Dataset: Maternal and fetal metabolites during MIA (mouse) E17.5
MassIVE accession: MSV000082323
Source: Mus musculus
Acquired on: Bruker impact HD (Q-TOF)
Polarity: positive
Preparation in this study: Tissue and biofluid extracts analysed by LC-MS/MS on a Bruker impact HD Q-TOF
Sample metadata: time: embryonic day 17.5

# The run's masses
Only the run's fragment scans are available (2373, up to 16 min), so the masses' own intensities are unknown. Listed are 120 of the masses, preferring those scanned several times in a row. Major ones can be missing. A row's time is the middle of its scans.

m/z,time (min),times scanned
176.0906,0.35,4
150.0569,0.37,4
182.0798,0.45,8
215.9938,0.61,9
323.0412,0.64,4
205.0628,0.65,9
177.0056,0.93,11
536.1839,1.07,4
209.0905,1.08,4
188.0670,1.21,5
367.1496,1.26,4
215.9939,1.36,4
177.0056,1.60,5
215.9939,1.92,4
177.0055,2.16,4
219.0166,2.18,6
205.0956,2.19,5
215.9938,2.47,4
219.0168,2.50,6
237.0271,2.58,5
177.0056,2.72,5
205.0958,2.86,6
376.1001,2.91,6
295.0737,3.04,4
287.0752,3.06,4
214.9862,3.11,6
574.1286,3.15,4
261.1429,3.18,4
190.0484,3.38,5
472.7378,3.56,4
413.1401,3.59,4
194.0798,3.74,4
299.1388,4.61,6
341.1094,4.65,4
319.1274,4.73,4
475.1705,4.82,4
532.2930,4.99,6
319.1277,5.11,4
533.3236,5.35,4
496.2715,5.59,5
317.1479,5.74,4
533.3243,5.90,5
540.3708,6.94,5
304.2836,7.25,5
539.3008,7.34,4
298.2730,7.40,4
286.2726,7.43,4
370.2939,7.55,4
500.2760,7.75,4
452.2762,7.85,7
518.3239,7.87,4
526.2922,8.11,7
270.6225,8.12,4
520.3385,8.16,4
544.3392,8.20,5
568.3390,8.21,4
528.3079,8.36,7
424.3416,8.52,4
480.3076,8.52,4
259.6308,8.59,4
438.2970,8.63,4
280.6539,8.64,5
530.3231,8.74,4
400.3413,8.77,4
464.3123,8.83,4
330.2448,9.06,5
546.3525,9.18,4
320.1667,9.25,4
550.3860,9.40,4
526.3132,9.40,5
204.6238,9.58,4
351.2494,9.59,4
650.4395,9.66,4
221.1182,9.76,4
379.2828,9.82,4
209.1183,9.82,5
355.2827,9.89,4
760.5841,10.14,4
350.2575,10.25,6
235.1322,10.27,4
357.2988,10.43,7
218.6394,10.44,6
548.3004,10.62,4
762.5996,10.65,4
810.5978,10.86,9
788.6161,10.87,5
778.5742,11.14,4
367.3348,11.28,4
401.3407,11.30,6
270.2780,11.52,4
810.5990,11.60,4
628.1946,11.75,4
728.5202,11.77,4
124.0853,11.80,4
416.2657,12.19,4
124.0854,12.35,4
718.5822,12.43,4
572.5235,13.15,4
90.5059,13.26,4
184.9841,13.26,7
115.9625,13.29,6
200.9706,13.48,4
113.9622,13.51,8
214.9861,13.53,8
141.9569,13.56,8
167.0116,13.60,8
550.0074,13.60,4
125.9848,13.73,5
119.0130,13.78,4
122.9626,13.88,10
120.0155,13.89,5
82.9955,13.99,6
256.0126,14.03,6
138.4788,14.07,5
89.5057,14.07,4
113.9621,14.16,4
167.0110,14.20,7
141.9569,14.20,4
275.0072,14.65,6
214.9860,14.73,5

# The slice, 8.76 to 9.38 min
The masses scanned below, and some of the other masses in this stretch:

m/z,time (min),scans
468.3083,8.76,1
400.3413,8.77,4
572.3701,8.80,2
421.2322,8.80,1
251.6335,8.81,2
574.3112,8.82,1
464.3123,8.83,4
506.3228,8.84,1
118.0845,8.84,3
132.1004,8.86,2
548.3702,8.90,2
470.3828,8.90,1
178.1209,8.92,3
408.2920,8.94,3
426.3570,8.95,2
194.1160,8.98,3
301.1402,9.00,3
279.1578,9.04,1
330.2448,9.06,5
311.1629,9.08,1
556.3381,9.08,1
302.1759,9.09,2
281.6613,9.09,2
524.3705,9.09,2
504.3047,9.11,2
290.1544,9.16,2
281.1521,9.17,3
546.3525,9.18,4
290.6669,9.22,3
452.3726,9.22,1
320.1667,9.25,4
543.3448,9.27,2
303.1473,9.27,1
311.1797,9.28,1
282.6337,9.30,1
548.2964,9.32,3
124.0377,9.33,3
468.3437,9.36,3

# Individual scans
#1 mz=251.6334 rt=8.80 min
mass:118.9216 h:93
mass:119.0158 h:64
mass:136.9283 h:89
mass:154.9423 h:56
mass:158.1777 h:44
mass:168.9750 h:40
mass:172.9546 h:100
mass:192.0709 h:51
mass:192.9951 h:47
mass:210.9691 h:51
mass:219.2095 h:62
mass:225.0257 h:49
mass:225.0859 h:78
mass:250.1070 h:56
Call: Reads as inorganic or metal-containing ion. A better scan would help confirm this. Estimated probability 0.78.

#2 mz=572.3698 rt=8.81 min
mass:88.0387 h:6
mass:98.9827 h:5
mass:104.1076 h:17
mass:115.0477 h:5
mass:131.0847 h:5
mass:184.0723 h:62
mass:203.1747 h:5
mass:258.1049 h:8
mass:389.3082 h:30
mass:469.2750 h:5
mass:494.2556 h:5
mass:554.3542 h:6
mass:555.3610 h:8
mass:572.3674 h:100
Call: LPC 22:4, C30H54NO7P, [M+H]+; lysophosphatidylcholine by its class-specific fragments.
Peaks: 555.3610 = C30H54NO6P+• | 554.3542 = C30H53NO6P+ loss of H2O | 184.0723 = C5H15NO4P+ | 131.0847 = C10H11+ | 98.9827 = H4O4P+ | 88.0387 = C3H6NO2+

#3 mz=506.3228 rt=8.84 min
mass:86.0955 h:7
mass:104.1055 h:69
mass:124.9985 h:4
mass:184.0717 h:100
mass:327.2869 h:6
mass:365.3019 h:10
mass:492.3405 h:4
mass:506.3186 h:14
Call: Composition C25H49NO7P+; not identified further. Estimated probability 1.00. Class: Glycerophospholipids.
Peaks: 506.3186 = precursor | 365.3019 = C23H41O3+ | 327.2869 = C20H39O3+ | 184.0717 = C5H15NO4P+ | 124.9985 = C2H6O4P+ | 104.1055 = C5H14NO+ | 86.0955 = C5H12N+

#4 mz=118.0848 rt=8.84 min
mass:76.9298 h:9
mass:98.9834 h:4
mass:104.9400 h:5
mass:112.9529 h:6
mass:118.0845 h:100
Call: Best ion formula, uncertain: C5H12NO2+. A better scan would help confirm this.

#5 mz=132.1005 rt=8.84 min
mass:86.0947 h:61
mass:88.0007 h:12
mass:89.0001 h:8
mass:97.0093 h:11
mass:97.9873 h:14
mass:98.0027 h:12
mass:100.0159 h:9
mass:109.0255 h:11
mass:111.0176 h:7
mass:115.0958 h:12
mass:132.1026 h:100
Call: Losses from the precursor: CH2O2 to 86.0947. Fragments with one fitting formula: 115.0958 C4H11N4+, 86.0947 C5H12N+. Commonly read as 86.0947 (leucine or isoleucine immonium), though other structures fit. Ranked ion formulas (unconfirmed): C6H14NO2+, score 0.12. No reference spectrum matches.

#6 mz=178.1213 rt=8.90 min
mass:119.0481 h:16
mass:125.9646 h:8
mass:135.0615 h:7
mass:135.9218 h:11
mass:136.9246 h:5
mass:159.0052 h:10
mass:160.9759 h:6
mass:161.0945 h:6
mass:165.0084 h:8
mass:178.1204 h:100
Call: Best ion formula, uncertain: C11H16NO+.

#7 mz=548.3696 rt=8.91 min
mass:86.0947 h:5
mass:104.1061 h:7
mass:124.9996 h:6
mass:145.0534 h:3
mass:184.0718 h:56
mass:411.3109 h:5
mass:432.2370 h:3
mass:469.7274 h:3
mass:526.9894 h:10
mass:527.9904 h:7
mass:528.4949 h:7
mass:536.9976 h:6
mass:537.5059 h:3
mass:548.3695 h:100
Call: Lipid: LPC 20:2 (C28H54NO7P, [M+H]+).
Peaks: 548.3695 = precursor | 184.0718 = C5H15NO4P+ | 124.9996 = C2H6O4P+ | 104.1061 = C5H14NO+ | 86.0947 = C5H12N+

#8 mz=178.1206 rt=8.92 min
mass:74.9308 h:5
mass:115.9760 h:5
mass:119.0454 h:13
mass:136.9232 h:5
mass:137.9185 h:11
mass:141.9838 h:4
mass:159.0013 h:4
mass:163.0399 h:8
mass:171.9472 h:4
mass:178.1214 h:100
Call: Best ion formula, uncertain: C11H16NO+. A better scan would help confirm this.

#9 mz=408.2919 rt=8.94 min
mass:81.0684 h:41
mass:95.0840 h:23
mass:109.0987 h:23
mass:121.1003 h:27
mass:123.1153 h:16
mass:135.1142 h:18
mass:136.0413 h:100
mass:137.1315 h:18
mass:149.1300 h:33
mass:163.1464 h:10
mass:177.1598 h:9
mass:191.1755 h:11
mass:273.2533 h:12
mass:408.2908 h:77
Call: Ion C24H42NO2S+, likely [M+H]+ of C24H41NO2S; structure open. Estimated probability 0.96. Class: Prenol lipids.
Peaks: 408.2908 = precursor | 273.2533 = C20H33+ | 163.1464 = C12H19+ | 149.1300 = C11H17+ | 137.1315 = C10H17+ | 136.0413 = C4H10NO2S+ | 123.1153 = C9H15+ | 121.1003 = C9H13+ | 95.0840 = C7H11+ | 81.0684 = C6H9+
Possible structures for C24H41NO2S [M+H]+ (probability): COC(=O)C(N)CSCC=C(C)CCC=C(C)CCC=C(C)CCC=C(C)C (0.33) | COC(=O)C(CS)NCC=C(C)CCC=C(C)CCC=C(C)CCC=C(C)C (0.05) | COC(=O)C(N)CSC(C=C(C)CCC=C(C)C)CC=C(C)CCC=C(C)C (0.03) | something else (0.59)

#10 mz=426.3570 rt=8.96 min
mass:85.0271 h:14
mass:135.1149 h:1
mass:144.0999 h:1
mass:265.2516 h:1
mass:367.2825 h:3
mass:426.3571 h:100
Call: Fragments are those of a acylcarnitine. Mass fits CAR 18:1, C25H47NO4, as [M+H]+.
Peaks: 426.3571 = precursor | 367.2825 = C22H39O4+ loss of C3H9N | 265.2516 = C18H33O+ | 144.0999 = C7H14NO2+ | 135.1149 = C10H15+ | 85.0271 = C4H5O2+

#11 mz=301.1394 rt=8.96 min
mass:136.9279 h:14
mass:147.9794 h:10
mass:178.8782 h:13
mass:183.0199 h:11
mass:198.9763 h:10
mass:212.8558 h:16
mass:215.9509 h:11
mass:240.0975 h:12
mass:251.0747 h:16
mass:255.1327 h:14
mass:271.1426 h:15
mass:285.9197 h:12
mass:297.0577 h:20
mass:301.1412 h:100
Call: Best ion formula, uncertain: C16H22NaO4+. This ion alone may not settle the call. Much of the strong signal is not assigned to this ion.

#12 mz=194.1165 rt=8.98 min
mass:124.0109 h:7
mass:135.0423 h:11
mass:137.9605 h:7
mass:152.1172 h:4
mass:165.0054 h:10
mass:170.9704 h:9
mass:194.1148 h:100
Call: Best ion formula, uncertain: C11H16NO2+.

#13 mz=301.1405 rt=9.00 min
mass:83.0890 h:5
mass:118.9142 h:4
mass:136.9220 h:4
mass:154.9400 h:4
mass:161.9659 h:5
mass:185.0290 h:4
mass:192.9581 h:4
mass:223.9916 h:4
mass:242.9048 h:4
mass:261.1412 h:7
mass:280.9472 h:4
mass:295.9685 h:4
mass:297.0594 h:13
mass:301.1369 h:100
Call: Composition C16H22NaO4+; not identified further. This ion alone may not settle the call.

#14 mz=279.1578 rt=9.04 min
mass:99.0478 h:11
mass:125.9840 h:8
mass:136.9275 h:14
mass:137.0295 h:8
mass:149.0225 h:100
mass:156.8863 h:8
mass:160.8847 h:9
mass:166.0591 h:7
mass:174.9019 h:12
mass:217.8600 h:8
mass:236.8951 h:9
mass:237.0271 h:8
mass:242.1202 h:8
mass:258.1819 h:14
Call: Ion C16H23O4+, likely [M+H]+ of C16H22O4; structure open. Estimated probability 0.84. Class: Benzene and substituted derivatives.
Peaks: 149.0225 = C8H5O3+
Possible structures for C16H22O4 [M+H]+ (probability): Octyl hydrogen phthalate, CCCCCCCCOC(=O)c1ccccc1C(=O)O (0.07) | Diisobutyl phthalate, CC(C)COC(=O)c1ccccc1C(=O)OCC(C)C (0.03) | something else (0.90)

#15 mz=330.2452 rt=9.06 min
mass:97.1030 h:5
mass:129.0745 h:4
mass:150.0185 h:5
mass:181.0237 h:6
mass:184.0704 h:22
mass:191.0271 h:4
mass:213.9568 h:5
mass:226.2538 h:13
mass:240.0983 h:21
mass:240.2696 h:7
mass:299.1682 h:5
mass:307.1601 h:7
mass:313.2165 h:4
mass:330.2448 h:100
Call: Losses from the precursor: NH3 to 313.2165. Formula: undetermined. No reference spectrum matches.

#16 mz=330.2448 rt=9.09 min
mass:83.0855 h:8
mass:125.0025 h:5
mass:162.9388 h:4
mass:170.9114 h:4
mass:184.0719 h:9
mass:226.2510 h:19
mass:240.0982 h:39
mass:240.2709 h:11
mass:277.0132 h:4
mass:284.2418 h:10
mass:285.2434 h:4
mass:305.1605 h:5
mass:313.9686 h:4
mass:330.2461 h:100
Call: Fragments with one fitting formula: 83.0855 C6H11+. Formula: undetermined. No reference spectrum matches.

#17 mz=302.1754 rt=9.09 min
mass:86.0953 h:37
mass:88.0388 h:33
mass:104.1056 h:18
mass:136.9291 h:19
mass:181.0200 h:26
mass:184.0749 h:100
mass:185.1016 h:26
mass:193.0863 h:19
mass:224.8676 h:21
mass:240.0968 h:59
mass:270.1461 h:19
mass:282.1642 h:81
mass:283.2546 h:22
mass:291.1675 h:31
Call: Fragments with one fitting formula: 104.1056 C5H14NO+, 88.0388 C3H6NO2+, 86.0953 C5H12N+. Commonly read as 104.1056 (choline), though other structures fit. Formula: undetermined. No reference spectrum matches.

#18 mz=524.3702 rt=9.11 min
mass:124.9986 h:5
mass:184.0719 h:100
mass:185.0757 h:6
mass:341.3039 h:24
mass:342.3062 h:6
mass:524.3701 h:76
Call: Composition C26H55NO7P+; not identified further. Estimated probability 1.00. Class: Glycerophospholipids.
Peaks: 524.3701 = precursor | 341.3039 = C21H41O3+ | 184.0719 = C5H15NO4P+ | 124.9986 = C2H6O4P+

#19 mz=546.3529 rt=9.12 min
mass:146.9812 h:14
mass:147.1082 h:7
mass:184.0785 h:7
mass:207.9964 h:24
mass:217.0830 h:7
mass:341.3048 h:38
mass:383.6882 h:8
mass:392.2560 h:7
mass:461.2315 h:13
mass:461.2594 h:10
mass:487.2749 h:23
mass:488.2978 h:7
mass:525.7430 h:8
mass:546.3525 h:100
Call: Composition C26H54NNaO7P+; not identified further. A better scan would help confirm this.

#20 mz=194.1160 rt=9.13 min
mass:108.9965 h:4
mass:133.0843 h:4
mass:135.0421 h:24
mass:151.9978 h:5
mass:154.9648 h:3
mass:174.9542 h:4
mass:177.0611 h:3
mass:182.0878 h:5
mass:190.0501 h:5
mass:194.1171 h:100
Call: Best ion formula, uncertain: C11H16NO2+. A better scan would help confirm this.

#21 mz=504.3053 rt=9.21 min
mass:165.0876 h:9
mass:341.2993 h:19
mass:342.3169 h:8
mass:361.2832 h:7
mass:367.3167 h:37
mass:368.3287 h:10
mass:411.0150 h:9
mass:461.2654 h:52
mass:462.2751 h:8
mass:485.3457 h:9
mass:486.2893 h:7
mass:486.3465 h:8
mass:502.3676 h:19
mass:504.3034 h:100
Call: Best ion formula, uncertain: C23H48NNaO7P+.

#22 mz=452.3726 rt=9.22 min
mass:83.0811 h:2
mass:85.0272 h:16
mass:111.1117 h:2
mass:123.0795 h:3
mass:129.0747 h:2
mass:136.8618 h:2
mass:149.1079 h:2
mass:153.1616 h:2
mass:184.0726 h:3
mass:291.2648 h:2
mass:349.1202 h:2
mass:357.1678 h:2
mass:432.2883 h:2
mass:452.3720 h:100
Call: Composition C27H50NO4+; not identified further. Estimated probability 0.92.
Peaks: 452.3720 = precursor | 291.2648 = C20H35O+ | 153.1616 = C11H21+ | 123.0795 = C8H11O+ | 85.0272 = C4H5O2+

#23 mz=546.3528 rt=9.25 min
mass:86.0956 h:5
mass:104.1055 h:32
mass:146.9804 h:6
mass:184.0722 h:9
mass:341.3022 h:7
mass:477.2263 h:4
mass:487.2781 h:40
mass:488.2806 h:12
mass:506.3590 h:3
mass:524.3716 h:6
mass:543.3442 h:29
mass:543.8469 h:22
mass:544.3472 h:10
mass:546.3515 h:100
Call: Probably LPC 18:0, C26H54NO7P, as [M+Na]+. Estimated probability 0.85.
Peaks: 546.3515 = precursor | 506.3590 = C26H53NO6P+ loss of HNaO | 487.2781 = C23H45NaO7P+ loss of C3H9N | 341.3022 = C21H41O3+ | 146.9804 = C2H5NaO4P+ | 104.1055 = C5H14NO+ | 86.0956 = C5H12N+

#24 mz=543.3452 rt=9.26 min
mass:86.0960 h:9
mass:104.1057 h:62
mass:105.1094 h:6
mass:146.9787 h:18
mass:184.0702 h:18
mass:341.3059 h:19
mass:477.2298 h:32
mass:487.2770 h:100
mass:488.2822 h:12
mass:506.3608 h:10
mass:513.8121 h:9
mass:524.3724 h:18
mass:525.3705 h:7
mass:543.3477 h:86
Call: Fragments with one fitting formula: 104.1057 C5H14NO+, 86.0960 C5H12N+. Commonly read as 104.1057 (choline), though other structures fit. Formula: undetermined. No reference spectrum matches.

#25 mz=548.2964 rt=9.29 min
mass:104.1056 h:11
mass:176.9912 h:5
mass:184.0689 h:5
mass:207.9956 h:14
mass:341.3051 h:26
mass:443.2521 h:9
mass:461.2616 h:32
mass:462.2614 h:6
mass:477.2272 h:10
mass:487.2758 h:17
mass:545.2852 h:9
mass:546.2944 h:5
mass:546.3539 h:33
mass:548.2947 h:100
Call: Composition C24H48NNaO9P+; not identified further. Estimated probability 0.98.
Peaks: 548.2947 = precursor | 487.2758 = C23H45NaO7P+ loss of CH3NO2 | 207.9956 = C3H8NNaO6P+ | 176.9912 = C3H7NaO5P+ | 104.1056 = C5H14NO+

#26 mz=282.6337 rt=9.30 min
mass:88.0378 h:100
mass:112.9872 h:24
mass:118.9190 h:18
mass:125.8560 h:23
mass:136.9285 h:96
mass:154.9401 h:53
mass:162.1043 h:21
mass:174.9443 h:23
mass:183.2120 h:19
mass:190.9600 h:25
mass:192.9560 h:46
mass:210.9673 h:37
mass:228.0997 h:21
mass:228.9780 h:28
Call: Formula: undetermined. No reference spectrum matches.

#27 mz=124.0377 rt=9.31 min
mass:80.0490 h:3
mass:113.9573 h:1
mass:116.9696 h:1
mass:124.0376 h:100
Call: Ion C6H6NO2+, likely [M+H]+ of C6H5NO2; structure open. Estimated probability 0.84.
Peaks: 124.0376 = precursor | 80.0490 = C5H6N+ loss of CO2
Possible structures for C6H5NO2 [M+H]+ (probability): nicotinic acid, O=C(O)c1cccnc1 (0.16) | Isonicotinic acid, O=C(O)c1ccncc1 (0.03) | something else (0.81)

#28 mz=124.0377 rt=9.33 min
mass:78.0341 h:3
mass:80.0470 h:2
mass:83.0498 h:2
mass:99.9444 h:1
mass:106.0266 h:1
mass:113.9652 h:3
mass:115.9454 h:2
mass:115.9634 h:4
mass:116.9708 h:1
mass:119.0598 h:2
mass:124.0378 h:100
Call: Losses from the precursor: H2O to 106.0266, CO2 to 80.0470. Fragments with one fitting formula: 78.0341 C5H4N+. Formula: undetermined. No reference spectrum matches.

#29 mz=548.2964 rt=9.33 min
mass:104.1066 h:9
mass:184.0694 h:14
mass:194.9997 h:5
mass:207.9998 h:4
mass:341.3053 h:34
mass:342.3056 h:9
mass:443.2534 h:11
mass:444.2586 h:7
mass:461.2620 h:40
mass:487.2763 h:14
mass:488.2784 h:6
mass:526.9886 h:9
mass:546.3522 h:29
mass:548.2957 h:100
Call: Probably LPS 18:0, C24H48NO9P, as [M+Na]+.

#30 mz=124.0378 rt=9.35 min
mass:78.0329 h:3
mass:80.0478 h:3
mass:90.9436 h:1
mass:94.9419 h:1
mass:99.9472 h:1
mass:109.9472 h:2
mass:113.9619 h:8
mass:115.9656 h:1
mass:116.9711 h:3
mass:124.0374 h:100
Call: Losses from the precursor: CO2 to 80.0478, CH2O2 to 78.0329. Fragments with one fitting formula: 78.0329 C5H4N+. Formula: undetermined. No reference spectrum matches.

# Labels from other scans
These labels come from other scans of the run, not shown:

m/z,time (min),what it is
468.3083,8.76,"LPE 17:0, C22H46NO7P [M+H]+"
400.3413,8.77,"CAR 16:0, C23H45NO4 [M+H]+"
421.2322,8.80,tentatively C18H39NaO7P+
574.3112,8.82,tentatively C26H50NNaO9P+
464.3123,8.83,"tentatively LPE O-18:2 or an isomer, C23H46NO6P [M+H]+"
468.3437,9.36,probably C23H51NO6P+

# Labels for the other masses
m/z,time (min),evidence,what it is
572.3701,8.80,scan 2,"LPC 22:4, C30H54NO7P [M+H]+"
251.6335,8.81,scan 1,probably an inorganic or metal-containing ion
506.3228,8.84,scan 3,C25H49NO7P+
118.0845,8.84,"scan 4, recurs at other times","tentatively C5H12NO2+ (perhaps background, or a peak's tail)"
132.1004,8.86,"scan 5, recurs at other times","unassigned (perhaps background, or a peak's tail)"
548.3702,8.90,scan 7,"LPC 20:2, C28H54NO7P [M+H]+"
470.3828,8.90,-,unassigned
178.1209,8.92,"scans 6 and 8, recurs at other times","tentatively C11H16NO+ (perhaps background, or a peak's tail)"
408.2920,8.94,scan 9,probably C24H41NO2S [M+H]+
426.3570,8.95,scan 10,"CAR 18:1, C25H47NO4 [M+H]+"
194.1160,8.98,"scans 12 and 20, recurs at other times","tentatively C11H16NO2+ (perhaps background, or a peak's tail)"
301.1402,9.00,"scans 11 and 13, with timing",probably [M+Na]+ of the molecule that gives 279.1578 (C16H22O4)
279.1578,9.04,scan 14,probably C16H22O4 [M+H]+
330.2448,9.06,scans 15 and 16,unassigned
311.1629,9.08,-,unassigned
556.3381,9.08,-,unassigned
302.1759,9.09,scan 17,unassigned
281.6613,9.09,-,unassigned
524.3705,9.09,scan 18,C26H55NO7P+
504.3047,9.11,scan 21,tentatively C23H48NNaO7P+
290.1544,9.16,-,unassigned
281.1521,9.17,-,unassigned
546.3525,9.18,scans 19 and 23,"likely LPC 18:0, C26H54NO7P [M+Na]+"
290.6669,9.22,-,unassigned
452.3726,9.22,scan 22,C27H50NO4+
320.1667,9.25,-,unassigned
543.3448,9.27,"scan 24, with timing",probably [M+NH4]+ of the molecule that gives 548.2964 (likely LPS 18:0)
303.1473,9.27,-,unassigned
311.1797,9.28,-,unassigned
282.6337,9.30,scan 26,unassigned
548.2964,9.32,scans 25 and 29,"likely LPS 18:0, C24H48NO9P [M+Na]+"
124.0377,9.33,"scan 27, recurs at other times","probably C6H5NO2 [M+H]+ (perhaps background, or a peak's tail)"

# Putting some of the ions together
- At 9.04 min, 2 masses probably come from one molecule, C16H22O4: 279.1578 [M+H]+ and 301.1402 [M+Na]+.
- At 9.32 min, 2 masses probably come from one molecule, likely LPS 18:0 (C24H48NO9P): 548.2964 [M+Na]+ and 543.3448 [M+NH4]+.